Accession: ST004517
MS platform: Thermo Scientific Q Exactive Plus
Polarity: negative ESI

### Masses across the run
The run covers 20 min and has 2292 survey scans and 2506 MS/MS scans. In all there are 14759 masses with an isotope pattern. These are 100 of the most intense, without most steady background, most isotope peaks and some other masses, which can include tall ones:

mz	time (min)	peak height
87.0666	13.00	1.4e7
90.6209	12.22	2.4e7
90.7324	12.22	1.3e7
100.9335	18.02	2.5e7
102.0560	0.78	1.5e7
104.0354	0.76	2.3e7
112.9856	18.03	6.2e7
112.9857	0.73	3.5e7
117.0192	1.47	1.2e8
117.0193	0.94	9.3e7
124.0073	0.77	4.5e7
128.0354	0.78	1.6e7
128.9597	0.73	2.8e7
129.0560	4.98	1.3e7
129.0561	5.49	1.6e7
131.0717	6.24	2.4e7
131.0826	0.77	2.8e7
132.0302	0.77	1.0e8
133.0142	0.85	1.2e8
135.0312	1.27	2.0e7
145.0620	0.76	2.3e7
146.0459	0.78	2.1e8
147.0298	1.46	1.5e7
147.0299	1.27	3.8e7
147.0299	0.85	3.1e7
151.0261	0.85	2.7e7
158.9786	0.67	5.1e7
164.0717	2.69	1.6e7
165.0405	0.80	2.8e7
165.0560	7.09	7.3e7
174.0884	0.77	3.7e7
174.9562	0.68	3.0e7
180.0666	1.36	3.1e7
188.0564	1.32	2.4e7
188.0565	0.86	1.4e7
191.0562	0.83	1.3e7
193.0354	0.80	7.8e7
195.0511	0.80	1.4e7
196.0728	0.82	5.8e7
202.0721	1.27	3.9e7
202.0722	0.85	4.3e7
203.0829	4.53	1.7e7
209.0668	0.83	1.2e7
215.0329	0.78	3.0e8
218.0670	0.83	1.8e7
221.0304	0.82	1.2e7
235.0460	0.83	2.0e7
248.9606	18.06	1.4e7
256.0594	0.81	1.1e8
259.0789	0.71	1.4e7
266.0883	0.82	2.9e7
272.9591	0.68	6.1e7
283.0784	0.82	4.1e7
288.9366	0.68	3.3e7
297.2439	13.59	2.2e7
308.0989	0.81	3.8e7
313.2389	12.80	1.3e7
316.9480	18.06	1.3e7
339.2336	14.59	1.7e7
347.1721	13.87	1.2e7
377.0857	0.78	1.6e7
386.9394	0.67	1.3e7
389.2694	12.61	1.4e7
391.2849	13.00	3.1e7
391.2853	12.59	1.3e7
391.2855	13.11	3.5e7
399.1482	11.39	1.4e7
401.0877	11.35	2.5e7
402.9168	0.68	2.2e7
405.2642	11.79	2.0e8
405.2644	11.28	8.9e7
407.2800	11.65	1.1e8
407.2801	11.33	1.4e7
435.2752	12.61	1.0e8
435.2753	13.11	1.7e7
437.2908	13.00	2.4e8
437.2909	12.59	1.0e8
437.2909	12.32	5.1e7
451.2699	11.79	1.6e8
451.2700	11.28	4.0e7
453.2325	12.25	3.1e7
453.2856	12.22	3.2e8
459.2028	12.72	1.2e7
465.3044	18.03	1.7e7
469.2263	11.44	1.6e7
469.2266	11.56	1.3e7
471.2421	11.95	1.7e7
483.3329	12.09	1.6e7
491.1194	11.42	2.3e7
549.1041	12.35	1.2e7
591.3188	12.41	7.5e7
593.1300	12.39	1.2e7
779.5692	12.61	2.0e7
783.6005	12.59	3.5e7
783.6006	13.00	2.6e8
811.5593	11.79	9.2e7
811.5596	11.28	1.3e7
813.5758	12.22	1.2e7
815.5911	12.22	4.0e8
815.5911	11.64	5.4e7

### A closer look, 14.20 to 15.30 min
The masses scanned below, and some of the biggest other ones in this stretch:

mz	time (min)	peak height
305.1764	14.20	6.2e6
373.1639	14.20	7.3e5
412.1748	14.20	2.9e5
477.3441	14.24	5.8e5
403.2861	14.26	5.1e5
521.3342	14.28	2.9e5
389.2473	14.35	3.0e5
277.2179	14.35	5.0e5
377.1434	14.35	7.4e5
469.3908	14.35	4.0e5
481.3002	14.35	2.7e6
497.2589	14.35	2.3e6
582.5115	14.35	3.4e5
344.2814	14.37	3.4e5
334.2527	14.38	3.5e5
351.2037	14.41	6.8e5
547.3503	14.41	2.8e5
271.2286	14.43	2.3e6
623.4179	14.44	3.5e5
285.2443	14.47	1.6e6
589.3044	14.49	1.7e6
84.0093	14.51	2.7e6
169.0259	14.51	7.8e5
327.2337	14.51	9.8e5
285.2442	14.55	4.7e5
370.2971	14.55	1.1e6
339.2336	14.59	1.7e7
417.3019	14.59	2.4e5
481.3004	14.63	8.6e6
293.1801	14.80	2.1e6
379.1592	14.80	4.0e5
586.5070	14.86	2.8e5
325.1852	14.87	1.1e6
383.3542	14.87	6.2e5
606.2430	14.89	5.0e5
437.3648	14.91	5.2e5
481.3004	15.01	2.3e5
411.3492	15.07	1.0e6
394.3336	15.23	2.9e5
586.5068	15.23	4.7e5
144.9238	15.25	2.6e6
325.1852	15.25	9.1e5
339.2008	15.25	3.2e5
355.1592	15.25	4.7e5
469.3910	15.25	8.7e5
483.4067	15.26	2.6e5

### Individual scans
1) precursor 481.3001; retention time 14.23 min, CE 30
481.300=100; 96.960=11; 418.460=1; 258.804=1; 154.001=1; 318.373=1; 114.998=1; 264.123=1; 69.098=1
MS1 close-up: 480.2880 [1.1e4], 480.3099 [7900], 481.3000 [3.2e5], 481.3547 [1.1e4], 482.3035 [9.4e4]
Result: C27H45O5S-; most likely C27H46O5S as [M-H]-. No structure assigned.
Chance of each structure for C27H46O5S [M-H]-:
- larsucosterol, CC(CCCC(C)(C)O)C1CCC2C3CC=C4CC(OS(=O)(=O)O)CCC4(C)C3CCC12C: 0.35
- hydroxycholesterol 24-sulfate, CC(C)C(CCC(C)C1CCC2C3CC=C4CC(O)CCC4(C)C3CCC12C)OS(=O)(=O)O: 0.09
- hydroxycholesterol 3-sulfate, CC(C)C(O)CCC(C)C1CCC2C3CC=C4CC(OS(=O)(=O)O)CCC4(C)C3CCC12C: 0.08
- CC(C)CCCC(C)C1CCC2C3CC=C4CC(O)(OS(=O)(=O)O)CCC4(C)C3CCC12C: 0.04
- CC(C)CCCC(C)C1CCC2C3CC4OC45CC(OS(=O)(=O)O)CCC5(C)C3CCC12C: 0.04
- something else: 0.40

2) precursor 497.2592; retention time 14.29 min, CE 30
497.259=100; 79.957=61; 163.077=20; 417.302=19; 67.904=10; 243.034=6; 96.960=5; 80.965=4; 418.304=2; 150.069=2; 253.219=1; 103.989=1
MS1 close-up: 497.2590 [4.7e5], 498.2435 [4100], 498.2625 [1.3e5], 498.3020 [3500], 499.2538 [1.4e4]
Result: Assigned ions: 417.302 C26H41O4-, 243.034 C10H11O5S-, 163.077 C10H11O2-. C26H41O7S-; most likely C26H42O7S as [M-H]-. No structure assigned.
Chance of each structure for C26H42O7S [M-H]-:
- Cc1c(C)c2c(c(C)c1OS(=O)(=O)O)CCC(C)(CCCC(C)CCCC(C)CCC(=O)O)O2 (in silico): 0.21
- something else: 0.79

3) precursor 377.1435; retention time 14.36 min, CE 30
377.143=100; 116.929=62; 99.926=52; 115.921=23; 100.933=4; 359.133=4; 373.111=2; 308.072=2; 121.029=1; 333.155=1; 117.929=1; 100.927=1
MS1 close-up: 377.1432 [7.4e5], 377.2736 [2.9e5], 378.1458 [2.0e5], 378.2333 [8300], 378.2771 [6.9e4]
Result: Probably not a sample metabolite as such: iron adduct ion, FeC16H32NO3Cl-.

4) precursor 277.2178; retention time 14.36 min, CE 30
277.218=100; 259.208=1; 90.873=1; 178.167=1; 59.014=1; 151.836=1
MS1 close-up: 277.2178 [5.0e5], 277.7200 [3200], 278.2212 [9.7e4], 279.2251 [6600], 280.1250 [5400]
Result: Ion formula probably C18H29O2-.

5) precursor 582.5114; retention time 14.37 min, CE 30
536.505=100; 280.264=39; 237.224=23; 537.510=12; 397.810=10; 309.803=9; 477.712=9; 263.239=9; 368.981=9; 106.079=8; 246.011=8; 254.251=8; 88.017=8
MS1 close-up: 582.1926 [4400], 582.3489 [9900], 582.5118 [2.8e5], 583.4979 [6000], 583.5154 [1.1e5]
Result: Fragment formulas: 536.505 C34H66NO3-, 280.264 C18H34NO-, 263.239 C18H31O-, 237.224 C16H29O-. The ion is C35H68NO5-. Class: Sphingolipids.

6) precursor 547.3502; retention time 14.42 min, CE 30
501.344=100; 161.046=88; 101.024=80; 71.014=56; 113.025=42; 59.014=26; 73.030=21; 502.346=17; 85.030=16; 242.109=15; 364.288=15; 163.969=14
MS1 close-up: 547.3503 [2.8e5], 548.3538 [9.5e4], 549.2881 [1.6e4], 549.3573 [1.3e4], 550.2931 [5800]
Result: The ion is C28H51O10-.

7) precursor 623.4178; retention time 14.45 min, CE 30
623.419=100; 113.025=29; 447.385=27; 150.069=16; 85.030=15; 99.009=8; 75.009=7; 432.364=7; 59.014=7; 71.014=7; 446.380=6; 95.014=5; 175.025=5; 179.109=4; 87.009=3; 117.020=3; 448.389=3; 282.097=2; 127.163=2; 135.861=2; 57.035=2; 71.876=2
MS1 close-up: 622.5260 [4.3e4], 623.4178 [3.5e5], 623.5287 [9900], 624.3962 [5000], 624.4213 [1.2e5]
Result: Fragment formulas: 447.385 C29H51O3-, 113.025 C5H5O3-, 99.009 C4H3O3-, 85.030 C4H5O2-, 75.009 C2H3O3-, 59.014 C2H3O2-. C35H59O9-; most likely C35H60O9 as [M-H]-. No structure assigned.

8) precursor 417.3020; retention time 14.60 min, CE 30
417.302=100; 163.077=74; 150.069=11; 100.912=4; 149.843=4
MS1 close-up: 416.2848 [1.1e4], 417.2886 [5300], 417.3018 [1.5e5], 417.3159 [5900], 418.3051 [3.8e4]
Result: The ion is C26H41O4-.
Chance of each structure for C26H42O4 [M-H]-:
- 11'-Carboxy-alpha-chromanol, Cc1c(C)c2c(c(C)c1O)CCC(C)(CCCC(C)CCCC(C)CCC(=O)O)O2: 0.43
- Cc1c(C)c2c(c(C)c1OCC(=O)O)CCC(C)(CCCC(C)CCCC(C)C)O2: 0.05
- CCCCCCCCCCCCC1(C)CCc2c(c(C)c(C)c(OC)c2C(=O)O)O1: 0.05
- something else: 0.47

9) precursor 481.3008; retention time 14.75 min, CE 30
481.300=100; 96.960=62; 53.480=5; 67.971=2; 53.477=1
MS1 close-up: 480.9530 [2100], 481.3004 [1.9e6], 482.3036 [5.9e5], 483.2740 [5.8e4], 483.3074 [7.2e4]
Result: Ion formula probably C27H45O5S-. Class: Steroids and steroid derivatives.
Chance of each structure for C27H46O5S [M-H]-:
- larsucosterol, CC(CCCC(C)(C)O)C1CCC2C3CC=C4CC(OS(=O)(=O)O)CCC4(C)C3CCC12C: 0.14
- hydroxycholesterol 24-sulfate, CC(C)C(CCC(C)C1CCC2C3CC=C4CC(O)CCC4(C)C3CCC12C)OS(=O)(=O)O: 0.06
- hydroxycholesterol 3-sulfate, CC(C)C(O)CCC(C)C1CCC2C3CC=C4CC(OS(=O)(=O)O)CCC4(C)C3CCC12C: 0.06
- something else: 0.74

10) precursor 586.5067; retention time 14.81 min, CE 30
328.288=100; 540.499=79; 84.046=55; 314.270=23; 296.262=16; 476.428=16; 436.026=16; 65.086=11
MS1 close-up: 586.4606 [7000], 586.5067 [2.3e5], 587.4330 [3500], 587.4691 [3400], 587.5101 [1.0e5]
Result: Losses from the precursor: CH2O2 to 540.499.

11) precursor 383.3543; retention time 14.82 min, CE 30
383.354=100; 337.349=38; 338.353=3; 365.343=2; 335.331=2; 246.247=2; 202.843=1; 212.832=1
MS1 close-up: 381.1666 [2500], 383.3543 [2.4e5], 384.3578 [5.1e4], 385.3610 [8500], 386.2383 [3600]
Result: Fragments: 365.343 C24H45O2-, 337.349 C23H45O-. The ion is C24H47O3-.

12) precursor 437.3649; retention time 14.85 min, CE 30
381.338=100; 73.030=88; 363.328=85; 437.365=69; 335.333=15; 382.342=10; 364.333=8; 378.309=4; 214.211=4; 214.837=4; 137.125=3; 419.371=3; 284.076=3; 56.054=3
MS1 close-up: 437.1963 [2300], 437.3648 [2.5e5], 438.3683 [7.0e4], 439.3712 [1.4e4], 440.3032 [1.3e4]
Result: Peaks explained: 381.338 C24H45O3-, 73.030 C3H5O2-. The ion is C27H49O4-. Class: Fatty Acyls.

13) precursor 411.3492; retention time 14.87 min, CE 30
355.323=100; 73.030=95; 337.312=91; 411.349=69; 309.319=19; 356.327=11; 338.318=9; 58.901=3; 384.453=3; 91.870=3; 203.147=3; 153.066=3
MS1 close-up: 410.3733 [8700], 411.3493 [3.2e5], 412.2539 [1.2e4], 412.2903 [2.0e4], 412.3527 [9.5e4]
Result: The ion is C25H47O4-.

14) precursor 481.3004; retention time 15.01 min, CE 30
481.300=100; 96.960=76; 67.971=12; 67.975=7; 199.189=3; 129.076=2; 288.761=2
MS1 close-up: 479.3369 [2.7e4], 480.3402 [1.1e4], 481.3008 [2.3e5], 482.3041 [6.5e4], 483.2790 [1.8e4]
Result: C27H45O5S-; most likely C27H46O5S as [M-H]-. No structure assigned.
Chance of each structure for C27H46O5S [M-H]-:
- larsucosterol, CC(CCCC(C)(C)O)C1CCC2C3CC=C4CC(OS(=O)(=O)O)CCC4(C)C3CCC12C: 0.11
- hydroxycholesterol 24-sulfate, CC(C)C(CCC(C)C1CCC2C3CC=C4CC(O)CCC4(C)C3CCC12C)OS(=O)(=O)O: 0.10
- hydroxycholesterol 3-sulfate, CC(C)C(O)CCC(C)C1CCC2C3CC=C4CC(OS(=O)(=O)O)CCC4(C)C3CCC12C: 0.08
- 26-hydroxycholesterol 3-sulfate, CC(CO)CCCC(C)C1CCC2C3CC=C4CC(OS(=O)(=O)O)CCC4(C)C3CCC12C: 0.04
- CC(CCCC(C)C1CCC2C3CC=C4CCCCC4(C)C3CCC12C)C(O)OS(=O)(=O)O: 0.04
- something else: 0.63

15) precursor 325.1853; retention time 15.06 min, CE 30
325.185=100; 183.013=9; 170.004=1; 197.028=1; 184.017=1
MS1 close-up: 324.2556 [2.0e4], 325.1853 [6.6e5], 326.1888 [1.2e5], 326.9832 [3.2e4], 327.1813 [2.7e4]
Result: Fragments: 197.028 C9H9O3S-, 183.013 C8H7O3S-. C18H29O3S-; most likely C18H30O3S as [M-H]-. No structure assigned.
Chance of each structure for C18H30O3S [M-H]-:
- 4-dodecan-3-ylbenzenesulfonic acid, CCCCCCCCCC(CC)c1ccc(S(=O)(=O)O)cc1: 0.14
- 4-dodecan-6-ylbenzenesulfonic acid, CCCCCCC(CCCCC)c1ccc(S(=O)(=O)O)cc1: 0.12
- 4-dodecan-2-ylbenzenesulfonic acid, CCCCCCCCCCC(C)c1ccc(S(=O)(=O)O)cc1: 0.06
- Dodecylbenzenesulfonic acid, CCCCCCCCCCCCc1ccc(S(=O)(=O)O)cc1: 0.05
- something else: 0.63

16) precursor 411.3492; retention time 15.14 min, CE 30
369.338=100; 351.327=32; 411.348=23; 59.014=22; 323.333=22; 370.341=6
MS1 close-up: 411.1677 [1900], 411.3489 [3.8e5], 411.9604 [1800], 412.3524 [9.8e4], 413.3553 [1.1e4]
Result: The ion is C25H47O4-.

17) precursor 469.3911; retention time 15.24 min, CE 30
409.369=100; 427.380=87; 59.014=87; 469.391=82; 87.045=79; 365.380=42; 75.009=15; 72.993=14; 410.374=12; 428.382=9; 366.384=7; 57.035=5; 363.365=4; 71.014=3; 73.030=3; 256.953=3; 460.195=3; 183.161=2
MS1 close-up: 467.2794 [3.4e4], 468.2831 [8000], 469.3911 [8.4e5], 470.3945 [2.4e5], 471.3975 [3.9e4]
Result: Ion formula probably C28H53O5-.

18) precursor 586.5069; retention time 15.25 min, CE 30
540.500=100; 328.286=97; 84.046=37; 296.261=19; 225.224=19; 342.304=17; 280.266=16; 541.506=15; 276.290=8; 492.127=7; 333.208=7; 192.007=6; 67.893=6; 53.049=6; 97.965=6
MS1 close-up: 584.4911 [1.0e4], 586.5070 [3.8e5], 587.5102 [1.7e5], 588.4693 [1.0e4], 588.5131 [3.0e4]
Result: Peaks explained: 540.500 C33H66NO4-, 328.286 C19H38NO3-, 296.261 C18H34NO2-, 280.266 C18H34NO-, 84.046 C4H6NO-. The ion is C34H68NO6-.

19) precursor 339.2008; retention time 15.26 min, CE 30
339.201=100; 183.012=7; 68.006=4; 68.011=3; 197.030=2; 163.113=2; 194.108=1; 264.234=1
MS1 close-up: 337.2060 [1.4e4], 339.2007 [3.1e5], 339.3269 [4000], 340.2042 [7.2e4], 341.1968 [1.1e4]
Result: Ion formula probably C19H31O3S-. This scan alone may not settle the call.

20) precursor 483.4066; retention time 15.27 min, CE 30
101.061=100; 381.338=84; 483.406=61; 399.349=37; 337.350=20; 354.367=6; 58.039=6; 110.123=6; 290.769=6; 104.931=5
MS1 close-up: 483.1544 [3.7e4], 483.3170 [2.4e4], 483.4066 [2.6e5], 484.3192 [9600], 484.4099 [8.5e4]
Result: The ion is C29H55O5-.

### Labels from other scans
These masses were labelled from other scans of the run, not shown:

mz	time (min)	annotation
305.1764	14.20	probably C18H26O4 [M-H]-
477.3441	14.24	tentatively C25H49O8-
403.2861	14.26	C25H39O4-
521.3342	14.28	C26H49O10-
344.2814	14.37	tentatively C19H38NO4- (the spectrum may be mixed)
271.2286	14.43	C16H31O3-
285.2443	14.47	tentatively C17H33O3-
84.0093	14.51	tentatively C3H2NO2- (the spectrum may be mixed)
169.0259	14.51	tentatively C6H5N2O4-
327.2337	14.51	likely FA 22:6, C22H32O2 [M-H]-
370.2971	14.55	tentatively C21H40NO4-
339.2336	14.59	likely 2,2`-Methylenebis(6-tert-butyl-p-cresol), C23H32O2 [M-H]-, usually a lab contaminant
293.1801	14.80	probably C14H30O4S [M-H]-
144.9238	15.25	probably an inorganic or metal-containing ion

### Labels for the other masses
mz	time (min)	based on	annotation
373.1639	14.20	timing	probably [M-H+HCOONa]- of the molecule that gives 305.1764 (C18H26O4)
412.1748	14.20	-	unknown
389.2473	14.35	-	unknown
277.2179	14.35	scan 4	tentatively C18H29O2-
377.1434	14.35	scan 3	probably an iron adduct ion
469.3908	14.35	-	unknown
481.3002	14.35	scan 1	probably C27H46O5S [M-H]-
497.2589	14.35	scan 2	probably C26H42O7S [M-H]-
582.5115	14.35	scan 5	C35H68NO5-
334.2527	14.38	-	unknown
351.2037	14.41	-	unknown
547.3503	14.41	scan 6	C28H51O10-
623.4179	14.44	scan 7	probably C35H60O9 [M-H]-
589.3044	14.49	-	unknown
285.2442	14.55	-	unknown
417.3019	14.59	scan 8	C26H41O4-
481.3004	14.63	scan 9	tentatively C27H45O5S-
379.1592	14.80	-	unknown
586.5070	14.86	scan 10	unknown
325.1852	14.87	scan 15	probably C18H30O3S [M-H]-
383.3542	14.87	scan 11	C24H47O3-
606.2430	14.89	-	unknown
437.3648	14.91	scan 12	C27H49O4-
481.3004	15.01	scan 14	probably C27H46O5S [M-H]-
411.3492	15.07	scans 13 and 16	C25H47O4-
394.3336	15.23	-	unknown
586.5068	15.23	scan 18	C34H68NO6-
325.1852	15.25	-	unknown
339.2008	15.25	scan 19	tentatively C19H31O3S-
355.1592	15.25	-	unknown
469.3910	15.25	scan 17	tentatively C28H53O5-
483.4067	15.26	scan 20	C29H55O5-

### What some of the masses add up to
- At 14.20 min, 2 masses probably come from one molecule, C18H26O4: 305.1764 [M-H]- and 373.1639 [M-H+HCOONa]-.